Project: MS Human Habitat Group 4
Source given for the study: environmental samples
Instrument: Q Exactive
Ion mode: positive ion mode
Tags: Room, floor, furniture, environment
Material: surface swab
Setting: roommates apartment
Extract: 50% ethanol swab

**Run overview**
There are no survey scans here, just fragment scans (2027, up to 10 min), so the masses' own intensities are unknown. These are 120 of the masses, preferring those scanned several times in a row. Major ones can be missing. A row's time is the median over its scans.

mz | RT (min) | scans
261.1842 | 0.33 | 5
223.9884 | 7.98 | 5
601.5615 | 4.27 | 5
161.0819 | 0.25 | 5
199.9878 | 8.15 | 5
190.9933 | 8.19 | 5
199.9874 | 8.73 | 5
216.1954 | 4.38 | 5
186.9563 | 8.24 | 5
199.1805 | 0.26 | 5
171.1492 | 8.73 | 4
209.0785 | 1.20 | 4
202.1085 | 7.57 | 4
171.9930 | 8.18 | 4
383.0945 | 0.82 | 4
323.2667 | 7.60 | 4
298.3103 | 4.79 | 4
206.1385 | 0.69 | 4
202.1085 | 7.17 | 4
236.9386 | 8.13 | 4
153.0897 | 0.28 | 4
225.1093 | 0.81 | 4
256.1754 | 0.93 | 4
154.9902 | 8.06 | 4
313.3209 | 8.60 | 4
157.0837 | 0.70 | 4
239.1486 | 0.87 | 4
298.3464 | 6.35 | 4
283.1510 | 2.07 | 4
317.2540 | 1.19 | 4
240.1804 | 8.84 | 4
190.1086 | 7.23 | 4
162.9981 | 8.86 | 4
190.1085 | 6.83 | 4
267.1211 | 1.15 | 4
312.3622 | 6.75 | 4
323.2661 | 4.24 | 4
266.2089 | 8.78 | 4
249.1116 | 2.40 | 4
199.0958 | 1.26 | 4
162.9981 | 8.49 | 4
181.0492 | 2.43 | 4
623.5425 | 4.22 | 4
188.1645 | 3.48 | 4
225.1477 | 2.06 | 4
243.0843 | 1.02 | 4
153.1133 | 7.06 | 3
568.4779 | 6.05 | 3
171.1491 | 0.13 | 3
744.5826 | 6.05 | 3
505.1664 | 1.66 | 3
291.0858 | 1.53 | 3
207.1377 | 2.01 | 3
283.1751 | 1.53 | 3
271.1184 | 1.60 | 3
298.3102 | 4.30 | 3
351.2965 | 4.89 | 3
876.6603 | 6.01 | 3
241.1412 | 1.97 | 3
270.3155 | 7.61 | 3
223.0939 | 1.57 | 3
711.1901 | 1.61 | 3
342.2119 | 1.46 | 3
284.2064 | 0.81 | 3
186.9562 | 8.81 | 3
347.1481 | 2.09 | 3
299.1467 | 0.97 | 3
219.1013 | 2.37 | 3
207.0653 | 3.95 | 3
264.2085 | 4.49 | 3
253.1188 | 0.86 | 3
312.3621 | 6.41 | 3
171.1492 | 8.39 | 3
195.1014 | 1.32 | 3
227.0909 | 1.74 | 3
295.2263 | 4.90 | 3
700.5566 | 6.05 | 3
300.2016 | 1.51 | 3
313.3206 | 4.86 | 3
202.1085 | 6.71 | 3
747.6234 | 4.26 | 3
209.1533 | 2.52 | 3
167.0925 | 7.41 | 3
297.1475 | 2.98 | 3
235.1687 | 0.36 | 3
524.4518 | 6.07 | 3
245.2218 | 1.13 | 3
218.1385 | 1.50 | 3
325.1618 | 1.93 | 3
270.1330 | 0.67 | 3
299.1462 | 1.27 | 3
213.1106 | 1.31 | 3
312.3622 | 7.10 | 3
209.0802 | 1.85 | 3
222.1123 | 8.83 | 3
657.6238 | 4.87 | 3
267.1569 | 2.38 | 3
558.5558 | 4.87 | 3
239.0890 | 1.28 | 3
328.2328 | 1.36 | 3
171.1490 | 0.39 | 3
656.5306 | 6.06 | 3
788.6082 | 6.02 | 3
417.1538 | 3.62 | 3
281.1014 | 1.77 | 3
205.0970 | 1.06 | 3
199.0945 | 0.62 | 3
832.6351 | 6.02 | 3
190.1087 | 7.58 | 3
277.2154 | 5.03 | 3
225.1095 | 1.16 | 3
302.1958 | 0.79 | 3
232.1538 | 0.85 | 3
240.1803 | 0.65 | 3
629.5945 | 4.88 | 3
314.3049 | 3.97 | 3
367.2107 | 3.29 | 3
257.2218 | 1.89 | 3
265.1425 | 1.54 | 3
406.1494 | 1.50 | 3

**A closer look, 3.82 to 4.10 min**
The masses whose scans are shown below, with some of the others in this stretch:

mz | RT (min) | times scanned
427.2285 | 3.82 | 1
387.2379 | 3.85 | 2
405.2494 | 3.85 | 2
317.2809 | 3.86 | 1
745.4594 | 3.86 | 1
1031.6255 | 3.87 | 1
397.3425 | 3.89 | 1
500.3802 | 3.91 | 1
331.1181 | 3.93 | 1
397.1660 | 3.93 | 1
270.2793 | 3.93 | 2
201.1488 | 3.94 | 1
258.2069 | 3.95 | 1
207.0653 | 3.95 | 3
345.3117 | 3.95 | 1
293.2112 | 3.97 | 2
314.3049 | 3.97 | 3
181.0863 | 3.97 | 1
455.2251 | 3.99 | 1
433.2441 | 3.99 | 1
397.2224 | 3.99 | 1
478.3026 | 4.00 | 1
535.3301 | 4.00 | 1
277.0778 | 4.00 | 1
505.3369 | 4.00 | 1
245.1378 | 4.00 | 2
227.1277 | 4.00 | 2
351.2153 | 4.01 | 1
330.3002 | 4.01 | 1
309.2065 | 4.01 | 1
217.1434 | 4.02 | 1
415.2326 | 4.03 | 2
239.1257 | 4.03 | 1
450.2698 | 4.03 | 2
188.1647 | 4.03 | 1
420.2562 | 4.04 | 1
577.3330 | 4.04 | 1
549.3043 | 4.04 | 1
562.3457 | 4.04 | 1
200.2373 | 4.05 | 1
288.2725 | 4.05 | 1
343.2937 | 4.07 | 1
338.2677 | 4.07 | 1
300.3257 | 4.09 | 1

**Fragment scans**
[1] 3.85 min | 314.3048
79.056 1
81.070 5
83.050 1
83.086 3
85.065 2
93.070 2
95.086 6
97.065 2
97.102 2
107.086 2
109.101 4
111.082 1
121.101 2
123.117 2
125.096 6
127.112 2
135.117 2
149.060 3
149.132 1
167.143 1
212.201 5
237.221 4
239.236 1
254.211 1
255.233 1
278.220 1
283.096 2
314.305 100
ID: Tentative composition C19H40NO2+.
Fragment ions:
- 81.070: C6H9+
- 83.086: C6H11+
- 85.065: C5H9O+
- 93.070: C7H9+
- 95.086: C7H11+
- 97.065: C6H9O+
- 97.102: C7H13+
- 107.086: C8H11+
- 109.101: C8H13+
- 121.101: C9H13+
- 123.117: C9H15+
- 125.096: C8H13O+
- 127.112: C8H15O+
- 135.117: C10H15+
- 149.132: C11H17+
- 167.143: C11H19O+
- 212.201: C13H26NO+
- 237.221: C16H29O+
- 239.236: C16H31O+ loss of C3H9NO
- 314.305: C19H40NO2+ precursor

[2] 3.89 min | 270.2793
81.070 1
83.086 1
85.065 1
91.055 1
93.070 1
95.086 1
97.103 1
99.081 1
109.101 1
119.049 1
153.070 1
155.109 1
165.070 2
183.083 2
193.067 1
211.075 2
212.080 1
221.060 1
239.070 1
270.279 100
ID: Tentative composition C17H36NO+.

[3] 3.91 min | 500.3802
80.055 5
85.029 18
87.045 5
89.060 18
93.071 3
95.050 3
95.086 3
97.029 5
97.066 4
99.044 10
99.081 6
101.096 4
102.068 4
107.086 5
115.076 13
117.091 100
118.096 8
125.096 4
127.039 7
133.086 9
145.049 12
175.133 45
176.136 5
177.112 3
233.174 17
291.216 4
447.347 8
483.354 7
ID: [M+NH4]+ of C24H50O9, probably PPG (8), CC(O)COC(C)COC(C)COC(C)COC(C)COC(C)COC(C)COC(C)CO.
Fragment ions:
- 85.029: C4H5O2+
- 87.045: C4H7O2+
- 89.060: C4H9O2+ from *COC(C)CO
- 97.029: C5H5O2+
- 99.044: C5H7O2+
- 99.081: C6H11O+
- 101.096: C6H13O+
- 107.086: C8H11+
- 115.076: C6H11O2+
- 117.091: C6H13O2+
- 127.039: C6H7O3+
- 133.086: C6H13O3+
- 145.049: C6H9O4+
- 175.133: C9H19O3+
- 233.174: C12H25O4+
- 483.354: C24H51O9+ loss of NH3
Candidates for C24H50O9 [M+NH4]+, with the chance of each:
- PPG (8), CC(O)COC(C)COC(C)COC(C)COC(C)COC(C)COC(C)COC(C)CO (0.71)
- OCCCOCCCOCCCOCCCOCCCOCCCOCCCOCCCO (0.05)
- CC(O)COC(C)COC(C)COC(C)COCC(C)OCC(C)OCC(C)OCC(C)O (0.04)
- something else (0.20)

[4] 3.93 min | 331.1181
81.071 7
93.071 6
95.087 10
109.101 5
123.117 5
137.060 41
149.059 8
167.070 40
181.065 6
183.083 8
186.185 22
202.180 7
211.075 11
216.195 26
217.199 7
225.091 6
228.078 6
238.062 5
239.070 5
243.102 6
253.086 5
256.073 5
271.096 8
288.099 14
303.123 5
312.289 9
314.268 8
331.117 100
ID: C18H19O6+; most likely C18H18O6 as [M+H]+. No structure assigned.
Fragment ions:
- 109.101: C8H13+
- 137.060: C8H9O2+
- 149.059: C9H9O2+
- 167.070: C9H11O3+
- 181.065: C13H9O+
- 211.075: C14H11O2+
- 225.091: C15H13O2+
- 228.078: C14H12O3+•
- 238.062: C15H10O3+•
- 239.070: C15H11O3+ loss of C3H8O3
- 243.102: C15H15O3+ loss of C3H4O3
- 253.086: C16H13O3+ loss of C2H6O3
- 256.073: C15H12O4+•
- 271.096: C16H15O4+ loss of C2H4O2
- 288.099: C16H16O5+•
- 303.123: C17H19O5+ loss of CO
- 331.117: C18H19O6+ precursor

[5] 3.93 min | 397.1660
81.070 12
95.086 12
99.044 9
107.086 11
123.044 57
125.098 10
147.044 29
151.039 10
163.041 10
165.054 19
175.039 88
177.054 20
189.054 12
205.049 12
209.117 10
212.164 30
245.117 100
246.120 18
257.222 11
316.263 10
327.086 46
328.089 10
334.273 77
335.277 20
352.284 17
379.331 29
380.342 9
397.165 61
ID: Tentative composition C23H25O6+.
Fragment ions:
- 81.070: C6H9+
- 95.086: C7H11+
- 99.044: C5H7O2+
- 107.086: C8H11+
- 123.044: C7H7O2+
- 147.044: C9H7O2+
- 151.039: C8H7O3+
- 165.054: C9H9O3+
- 175.039: C10H7O3+
- 177.054: C10H9O3+
- 189.054: C11H9O3+
- 205.049: C11H9O4+
- 209.117: C12H17O3+
- 245.117: C15H17O3+
- 327.086: C18H15O6+ loss of C5H10
- 397.165: C23H25O6+ precursor

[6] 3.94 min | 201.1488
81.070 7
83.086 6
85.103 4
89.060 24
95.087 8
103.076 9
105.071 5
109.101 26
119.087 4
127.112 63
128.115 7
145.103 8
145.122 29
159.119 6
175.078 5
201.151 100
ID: Composition C11H21O3+; not identified further.
Fragment ions:
- 81.070: C6H9+
- 83.086: C6H11+
- 103.076: C5H11O2+ loss of C6H10O
- 109.101: C8H13+ loss of C3H8O3
- 127.112: C8H15O+ loss of C3H6O2
- 145.122: C8H17O2+ loss of C3H4O
Candidates for C11H20O3 [M+H]+, with the chance of each:
- oxiran-2-ylmethyl octanoate, CCCCCCCC(=O)OCC1CO1 (0.26)
- something else (0.74)

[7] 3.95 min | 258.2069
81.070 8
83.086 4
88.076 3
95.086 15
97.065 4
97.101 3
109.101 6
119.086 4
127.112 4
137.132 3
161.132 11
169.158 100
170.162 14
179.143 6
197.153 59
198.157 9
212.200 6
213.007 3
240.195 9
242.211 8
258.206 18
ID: Composition C14H28NO3+; not identified further.
Fragment ions:
- 81.070: C6H9+
- 95.086: C7H11+
- 97.065: C6H9O+
- 109.101: C8H13+
- 127.112: C8H15O+
- 161.132: C12H17+
- 169.158: C11H21O+ loss of C3H7NO2
- 179.143: C12H19O+
- 197.153: C12H21O2+ loss of C2H7NO
- 212.200: C13H26NO+ loss of CH2O2
- 240.195: C14H26NO2+ loss of H2O
- 258.206: C14H28NO3+ precursor

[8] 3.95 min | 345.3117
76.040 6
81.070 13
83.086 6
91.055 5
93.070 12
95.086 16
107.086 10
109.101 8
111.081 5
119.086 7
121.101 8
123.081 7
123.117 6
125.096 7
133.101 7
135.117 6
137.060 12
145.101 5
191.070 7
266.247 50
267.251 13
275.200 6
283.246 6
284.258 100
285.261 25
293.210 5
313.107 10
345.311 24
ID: Small ions: 135.117 C10H15+, 133.101 C10H13+, 125.096 C8H13O+, 123.117 C9H15+, 123.081 C8H11O+, 121.101 C9H13+, 119.086 C9H11+, 111.081 C7H11O+, 109.101 C8H13+, 107.086 C8H11+, 95.086 C7H11+, 93.070 C7H9+, 91.055 C7H7+, 83.086 C6H11+, 81.070 C6H9+. Formula candidates: C19H41N2O3+, score 0.08.

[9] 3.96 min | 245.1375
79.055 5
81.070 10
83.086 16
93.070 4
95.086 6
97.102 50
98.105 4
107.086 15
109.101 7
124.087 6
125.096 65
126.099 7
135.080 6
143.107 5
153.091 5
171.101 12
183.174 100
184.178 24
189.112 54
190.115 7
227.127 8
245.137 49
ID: Tentative composition C12H21O5+.
Fragment ions:
- 79.055: C6H7+
- 81.070: C6H9+
- 83.086: C6H11+
- 93.070: C7H9+
- 95.086: C7H11+
- 97.102: C7H13+
- 107.086: C8H11+
- 109.101: C8H13+
- 125.096: C8H13O+
- 135.080: C9H11O+
- 143.107: C8H15O2+
- 153.091: C9H13O2+ loss of C3H8O3
- 171.101: C9H15O3+ loss of C3H6O2
- 189.112: C9H17O4+ loss of C3H4O
- 245.137: C12H21O5+ precursor

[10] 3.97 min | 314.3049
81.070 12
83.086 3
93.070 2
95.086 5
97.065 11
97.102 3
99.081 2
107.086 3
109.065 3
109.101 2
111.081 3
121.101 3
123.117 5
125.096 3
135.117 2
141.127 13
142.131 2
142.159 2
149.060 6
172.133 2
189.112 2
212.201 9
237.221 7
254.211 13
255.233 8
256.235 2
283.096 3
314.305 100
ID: Tentative composition C19H40NO2+.
Fragment ions:
- 81.070: C6H9+
- 83.086: C6H11+
- 93.070: C7H9+
- 95.086: C7H11+
- 97.065: C6H9O+
- 97.102: C7H13+
- 99.081: C6H11O+
- 107.086: C8H11+
- 109.065: C7H9O+
- 109.101: C8H13+
- 111.081: C7H11O+
- 121.101: C9H13+
- 123.117: C9H15+
- 125.096: C8H13O+
- 135.117: C10H15+
- 141.127: C9H17O+
- 142.159: C9H20N+
- 172.133: C9H18NO2+
- 212.201: C13H26NO+
- 237.221: C16H29O+
- 314.305: C19H40NO2+ precursor

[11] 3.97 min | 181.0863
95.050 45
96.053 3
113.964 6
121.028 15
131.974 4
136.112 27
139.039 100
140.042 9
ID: C10H13O3+; most likely C10H12O3 as [M+H]+. No structure assigned. Likely class: Benzene and substituted derivatives.
Fragment ions:
- 95.050: C6H7O+ loss of C4H6O2
- 121.028: C7H5O2+ loss of C3H8O
- 139.039: C7H7O3+ loss of C3H6
Candidates for C10H12O3 [M+H]+, with the chance of each:
- Propylparaben, CCCOC(=O)c1ccc(O)cc1 (0.35)
- Isopropylparaben, CC(C)OC(=O)c1ccc(O)cc1 (0.26)
- 4-Propoxybenzoic acid, CCCOc1ccc(C(=O)O)cc1 (0.05)
- 4-Isopropoxybenzoic acid, CC(C)Oc1ccc(C(=O)O)cc1 (0.04)
- something else (0.30)

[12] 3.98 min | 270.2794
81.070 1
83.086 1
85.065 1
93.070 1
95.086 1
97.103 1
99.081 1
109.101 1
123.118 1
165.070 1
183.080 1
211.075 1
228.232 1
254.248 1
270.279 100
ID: Tentative composition C17H36NO+.
Fragment ions:
- 81.070: C6H9+
- 83.086: C6H11+
- 85.065: C5H9O+
- 93.070: C7H9+
- 95.086: C7H11+
- 99.081: C6H11O+
- 109.101: C8H13+
- 228.232: C14H30NO+ loss of C3H6
- 254.248: C16H32NO+ loss of CH4
- 270.279: C17H36NO+ precursor

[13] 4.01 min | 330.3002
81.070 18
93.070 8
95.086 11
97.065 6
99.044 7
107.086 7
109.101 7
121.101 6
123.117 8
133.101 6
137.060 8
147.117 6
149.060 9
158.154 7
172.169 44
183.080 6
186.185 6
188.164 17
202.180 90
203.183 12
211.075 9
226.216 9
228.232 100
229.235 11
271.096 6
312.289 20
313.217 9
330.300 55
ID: Tentative composition C19H40NO3+.
Fragment ions:
- 81.070: C6H9+
- 93.070: C7H9+
- 95.086: C7H11+
- 97.065: C6H9O+
- 99.044: C5H7O2+
- 107.086: C8H11+
- 109.101: C8H13+
- 121.101: C9H13+
- 123.117: C9H15+
- 133.101: C10H13+
- 147.117: C11H15+
- 158.154: C9H20NO+
- 172.169: C10H22NO+
- 186.185: C11H24NO+
- 188.164: C10H22NO2+
- 202.180: C11H24NO2+
- 226.216: C14H28NO+
- 228.232: C14H30NO+
- 312.289: C19H38NO2+ loss of H2O
- 330.300: C19H40NO3+ precursor

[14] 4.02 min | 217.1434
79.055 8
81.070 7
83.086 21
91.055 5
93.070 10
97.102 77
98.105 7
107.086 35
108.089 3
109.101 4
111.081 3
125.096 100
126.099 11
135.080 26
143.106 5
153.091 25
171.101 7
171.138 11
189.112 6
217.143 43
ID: [M+H]+ of C11H20O4; best candidate, uncertain: azelaic acid monoethyl ester, CCOC(=O)CCCCCCCC(=O)O.
Fragment ions:
- 79.055: C6H7+
- 81.070: C6H9+
- 83.086: C6H11+
- 91.055: C7H7+
- 93.070: C7H9+
- 97.102: C7H13+
- 107.086: C8H11+
- 125.096: C8H13O+ loss of C3H8O3
- 135.080: C9H11O+
- 143.106: C8H15O2+ loss of C3H6O2
- 153.091: C9H13O2+
- 171.101: C9H15O3+ loss of C2H6O
- 171.138: C10H19O2+ loss of CH2O2
- 189.112: C9H17O4+ loss of C2H4
- 217.143: C11H21O4+ precursor
Candidates for C11H20O4 [M+H]+, with the chance of each:
- azelaic acid monoethyl ester, CCOC(=O)CCCCCCCC(=O)O (0.55)
- Undecanedioic acid, O=C(O)CCCCCCCCCC(=O)O (0.03)
- something else (0.42)

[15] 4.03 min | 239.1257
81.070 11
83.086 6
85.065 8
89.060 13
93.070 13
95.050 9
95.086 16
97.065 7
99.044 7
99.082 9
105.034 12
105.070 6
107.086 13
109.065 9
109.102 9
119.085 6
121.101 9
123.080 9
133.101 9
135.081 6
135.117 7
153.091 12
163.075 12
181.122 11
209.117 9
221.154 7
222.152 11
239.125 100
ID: Comes out with scan 14, and the two masses fit one molecule, C11H20O4, as [M+H]+ there and [M+Na]+ here. That would make the ion C11H20NaO4+.
Fragment ions:
- 81.070: C6H9+
- 83.086: C6H11+
- 85.065: C5H9O+
- 89.060: C4H9O2+
- 93.070: C7H9+
- 95.050: C6H7O+
- 95.086: C7H11+
- 97.065: C6H9O+
- 99.044: C5H7O2+
- 105.034: C7H5O+
- 105.070: C8H9+
- 107.086: C8H11+
- 109.065: C7H9O+
- 109.102: C8H13+
- 119.085: C9H11+
- 121.101: C9H13+
- 123.080: C8H11O+
- 133.101: C10H13+
- 135.081: C9H11O+
- 135.117: C10H15+
- 153.091: C9H13O2+
- 181.122: C11H17O2+
- 239.125: C11H20NaO4+ precursor

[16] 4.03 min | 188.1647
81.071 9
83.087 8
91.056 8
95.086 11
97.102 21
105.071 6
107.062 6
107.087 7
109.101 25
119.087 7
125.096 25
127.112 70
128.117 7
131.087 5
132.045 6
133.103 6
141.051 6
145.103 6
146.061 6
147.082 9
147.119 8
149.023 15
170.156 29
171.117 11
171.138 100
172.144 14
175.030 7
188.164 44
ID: Composition C10H22NO2+; not identified further.
Fragment ions:
- 81.071: C6H9+
- 95.086: C7H11+
- 97.102: C7H13+ loss of C3H9NO2
- 109.101: C8H13+
- 125.096: C8H13O+
- 127.112: C8H15O+ loss of C2H7NO
- 171.138: C10H19O2+ loss of NH3
- 188.164: C10H22NO2+ precursor

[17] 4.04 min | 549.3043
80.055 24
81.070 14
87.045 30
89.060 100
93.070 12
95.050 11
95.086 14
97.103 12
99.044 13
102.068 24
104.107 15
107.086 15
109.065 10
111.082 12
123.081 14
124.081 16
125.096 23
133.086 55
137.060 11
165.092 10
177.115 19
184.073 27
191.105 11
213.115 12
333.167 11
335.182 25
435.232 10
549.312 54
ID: Small ions: 133.086 C6H13O3+, 125.096 C8H13O+, 123.081 C8H11O+, 109.065 C7H9O+, 107.086 C8H11+, 104.107 C5H14NO+, 99.044 C5H7O2+, 95.086 C7H11+, 93.070 C7H9+, 89.060 C4H9O2+, 87.045 C4H7O2+, 81.070 C6H9+.

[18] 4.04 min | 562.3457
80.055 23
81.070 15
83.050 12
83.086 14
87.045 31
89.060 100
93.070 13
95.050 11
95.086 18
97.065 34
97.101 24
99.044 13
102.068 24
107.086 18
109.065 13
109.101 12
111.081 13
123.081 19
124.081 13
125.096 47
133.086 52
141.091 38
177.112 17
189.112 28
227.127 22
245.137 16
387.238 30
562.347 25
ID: Small ions: 141.091 C8H13O2+, 133.086 C6H13O3+, 125.096 C8H13O+, 123.081 C8H11O+, 111.081 C7H11O+, 109.101 C8H13+, 109.065 C7H9O+, 107.086 C8H11+, 99.044 C5H7O2+, 97.101 C7H13+, 97.065 C6H9O+, 95.086 C7H11+, 95.050 C6H7O+, 93.070 C7H9+, 89.060 C4H9O2+, 87.045 C4H7O2+, 83.086 C6H11+, 83.050 C5H7O+.

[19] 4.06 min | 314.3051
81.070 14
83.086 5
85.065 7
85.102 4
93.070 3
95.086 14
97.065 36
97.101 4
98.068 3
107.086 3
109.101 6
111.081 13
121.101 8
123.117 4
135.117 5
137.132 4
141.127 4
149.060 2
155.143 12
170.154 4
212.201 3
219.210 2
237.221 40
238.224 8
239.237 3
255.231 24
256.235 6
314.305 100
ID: Tentative composition C19H40NO2+.
Fragment ions:
- 81.070: C6H9+
- 83.086: C6H11+
- 85.065: C5H9O+
- 85.102: C6H13+
- 93.070: C7H9+
- 95.086: C7H11+
- 97.065: C6H9O+
- 97.101: C7H13+
- 107.086: C8H11+
- 109.101: C8H13+
- 111.081: C7H11O+
- 121.101: C9H13+
- 123.117: C9H15+
- 135.117: C10H15+
- 137.132: C10H17+
- 141.127: C9H17O+
- 155.143: C10H19O+
- 170.154: C10H20NO+
- 212.201: C13H26NO+
- 219.210: C16H27+
- 237.221: C16H29O+
- 239.237: C16H31O+ loss of C3H9NO
- 255.231: C16H31O2+ loss of C3H9N
- 314.305: C19H40NO2+ precursor

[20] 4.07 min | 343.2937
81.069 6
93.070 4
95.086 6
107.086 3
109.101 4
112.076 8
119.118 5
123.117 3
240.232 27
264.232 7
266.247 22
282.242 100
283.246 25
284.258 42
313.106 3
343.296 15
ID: Formula candidates: C19H39N2O3+, score 0.79. The first would be C19H38N2O3 as [M+H]+. Under C19H39N2O3+: fragment formulas: 284.258 C17H34NO2+, 282.242 C17H32NO2+, 266.247 C17H32NO+, 264.232 C17H30NO+, 240.232 C15H30NO+, 119.118 C5H15N2O+, 112.076 C6H10NO+, 109.101 C8H13+, 95.086 C7H11+, 81.069 C6H9+.

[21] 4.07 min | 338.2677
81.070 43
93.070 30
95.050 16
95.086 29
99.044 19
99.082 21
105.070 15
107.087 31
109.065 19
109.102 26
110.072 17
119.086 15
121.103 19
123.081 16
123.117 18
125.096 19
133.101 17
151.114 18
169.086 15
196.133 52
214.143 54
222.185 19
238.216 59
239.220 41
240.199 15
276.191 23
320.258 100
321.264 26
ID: Composition C20H36NO3+; not identified further.
Fragment ions:
- 81.070: C6H9+
- 93.070: C7H9+
- 95.050: C6H7O+
- 95.086: C7H11+
- 99.044: C5H7O2+
- 105.070: C8H9+
- 109.065: C7H9O+
- 109.102: C8H13+
- 119.086: C9H11+
- 123.081: C8H11O+
- 123.117: C9H15+
- 125.096: C8H13O+
- 133.101: C10H13+
- 169.086: C9H13O3+
- 196.133: C11H18NO2+
- 214.143: C11H20NO3+
- 222.185: C14H24NO+
- 238.216: C15H28NO+
- 320.258: C20H34NO2+ loss of H2O

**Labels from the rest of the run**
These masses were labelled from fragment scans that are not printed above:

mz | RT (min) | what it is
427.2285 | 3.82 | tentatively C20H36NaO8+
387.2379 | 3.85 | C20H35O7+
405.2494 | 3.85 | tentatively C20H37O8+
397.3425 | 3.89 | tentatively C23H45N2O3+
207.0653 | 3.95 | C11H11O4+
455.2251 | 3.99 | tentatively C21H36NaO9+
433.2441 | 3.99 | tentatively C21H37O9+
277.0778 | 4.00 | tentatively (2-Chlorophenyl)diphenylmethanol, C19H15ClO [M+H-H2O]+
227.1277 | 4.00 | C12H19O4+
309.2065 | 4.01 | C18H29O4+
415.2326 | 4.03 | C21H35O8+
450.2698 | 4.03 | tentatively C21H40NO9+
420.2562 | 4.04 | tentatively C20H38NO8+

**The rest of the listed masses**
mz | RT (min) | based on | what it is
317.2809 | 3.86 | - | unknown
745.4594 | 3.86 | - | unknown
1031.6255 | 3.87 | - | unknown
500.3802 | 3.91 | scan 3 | likely PPG (8), C24H50O9 [M+NH4]+, usually a lab contaminant
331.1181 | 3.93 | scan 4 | probably C18H18O6 [M+H]+
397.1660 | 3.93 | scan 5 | tentatively C23H25O6+
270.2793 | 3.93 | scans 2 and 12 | tentatively C17H36NO+
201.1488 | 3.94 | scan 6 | C11H21O3+
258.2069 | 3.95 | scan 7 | C14H28NO3+
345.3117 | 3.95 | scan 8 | unknown
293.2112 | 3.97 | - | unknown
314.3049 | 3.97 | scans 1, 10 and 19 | tentatively C19H40NO2+
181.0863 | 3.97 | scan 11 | probably C10H12O3 [M+H]+
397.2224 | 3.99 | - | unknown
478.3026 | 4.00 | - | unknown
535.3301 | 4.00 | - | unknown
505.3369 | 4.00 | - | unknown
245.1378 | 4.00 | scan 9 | tentatively C12H21O5+
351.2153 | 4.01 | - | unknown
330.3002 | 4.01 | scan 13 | tentatively C19H40NO3+
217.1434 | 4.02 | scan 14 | tentatively azelaic acid monoethyl ester, C11H20O4 [M+H]+
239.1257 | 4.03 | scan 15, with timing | probably [M+Na]+ of the molecule that gives 217.1434 (tentatively azelaic acid monoethyl ester)
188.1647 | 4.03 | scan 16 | C10H22NO2+
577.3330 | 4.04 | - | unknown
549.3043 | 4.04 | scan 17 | unknown
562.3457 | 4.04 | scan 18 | unknown
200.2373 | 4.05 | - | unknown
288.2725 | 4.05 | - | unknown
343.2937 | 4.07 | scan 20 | unknown
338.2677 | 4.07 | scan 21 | C20H36NO3+
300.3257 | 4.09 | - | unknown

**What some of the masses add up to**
- At 4.02 min, 2 masses probably come from one molecule, tentatively azelaic acid monoethyl ester (C11H20O4): 217.1434 [M+H]+ and 239.1257 [M+Na]+.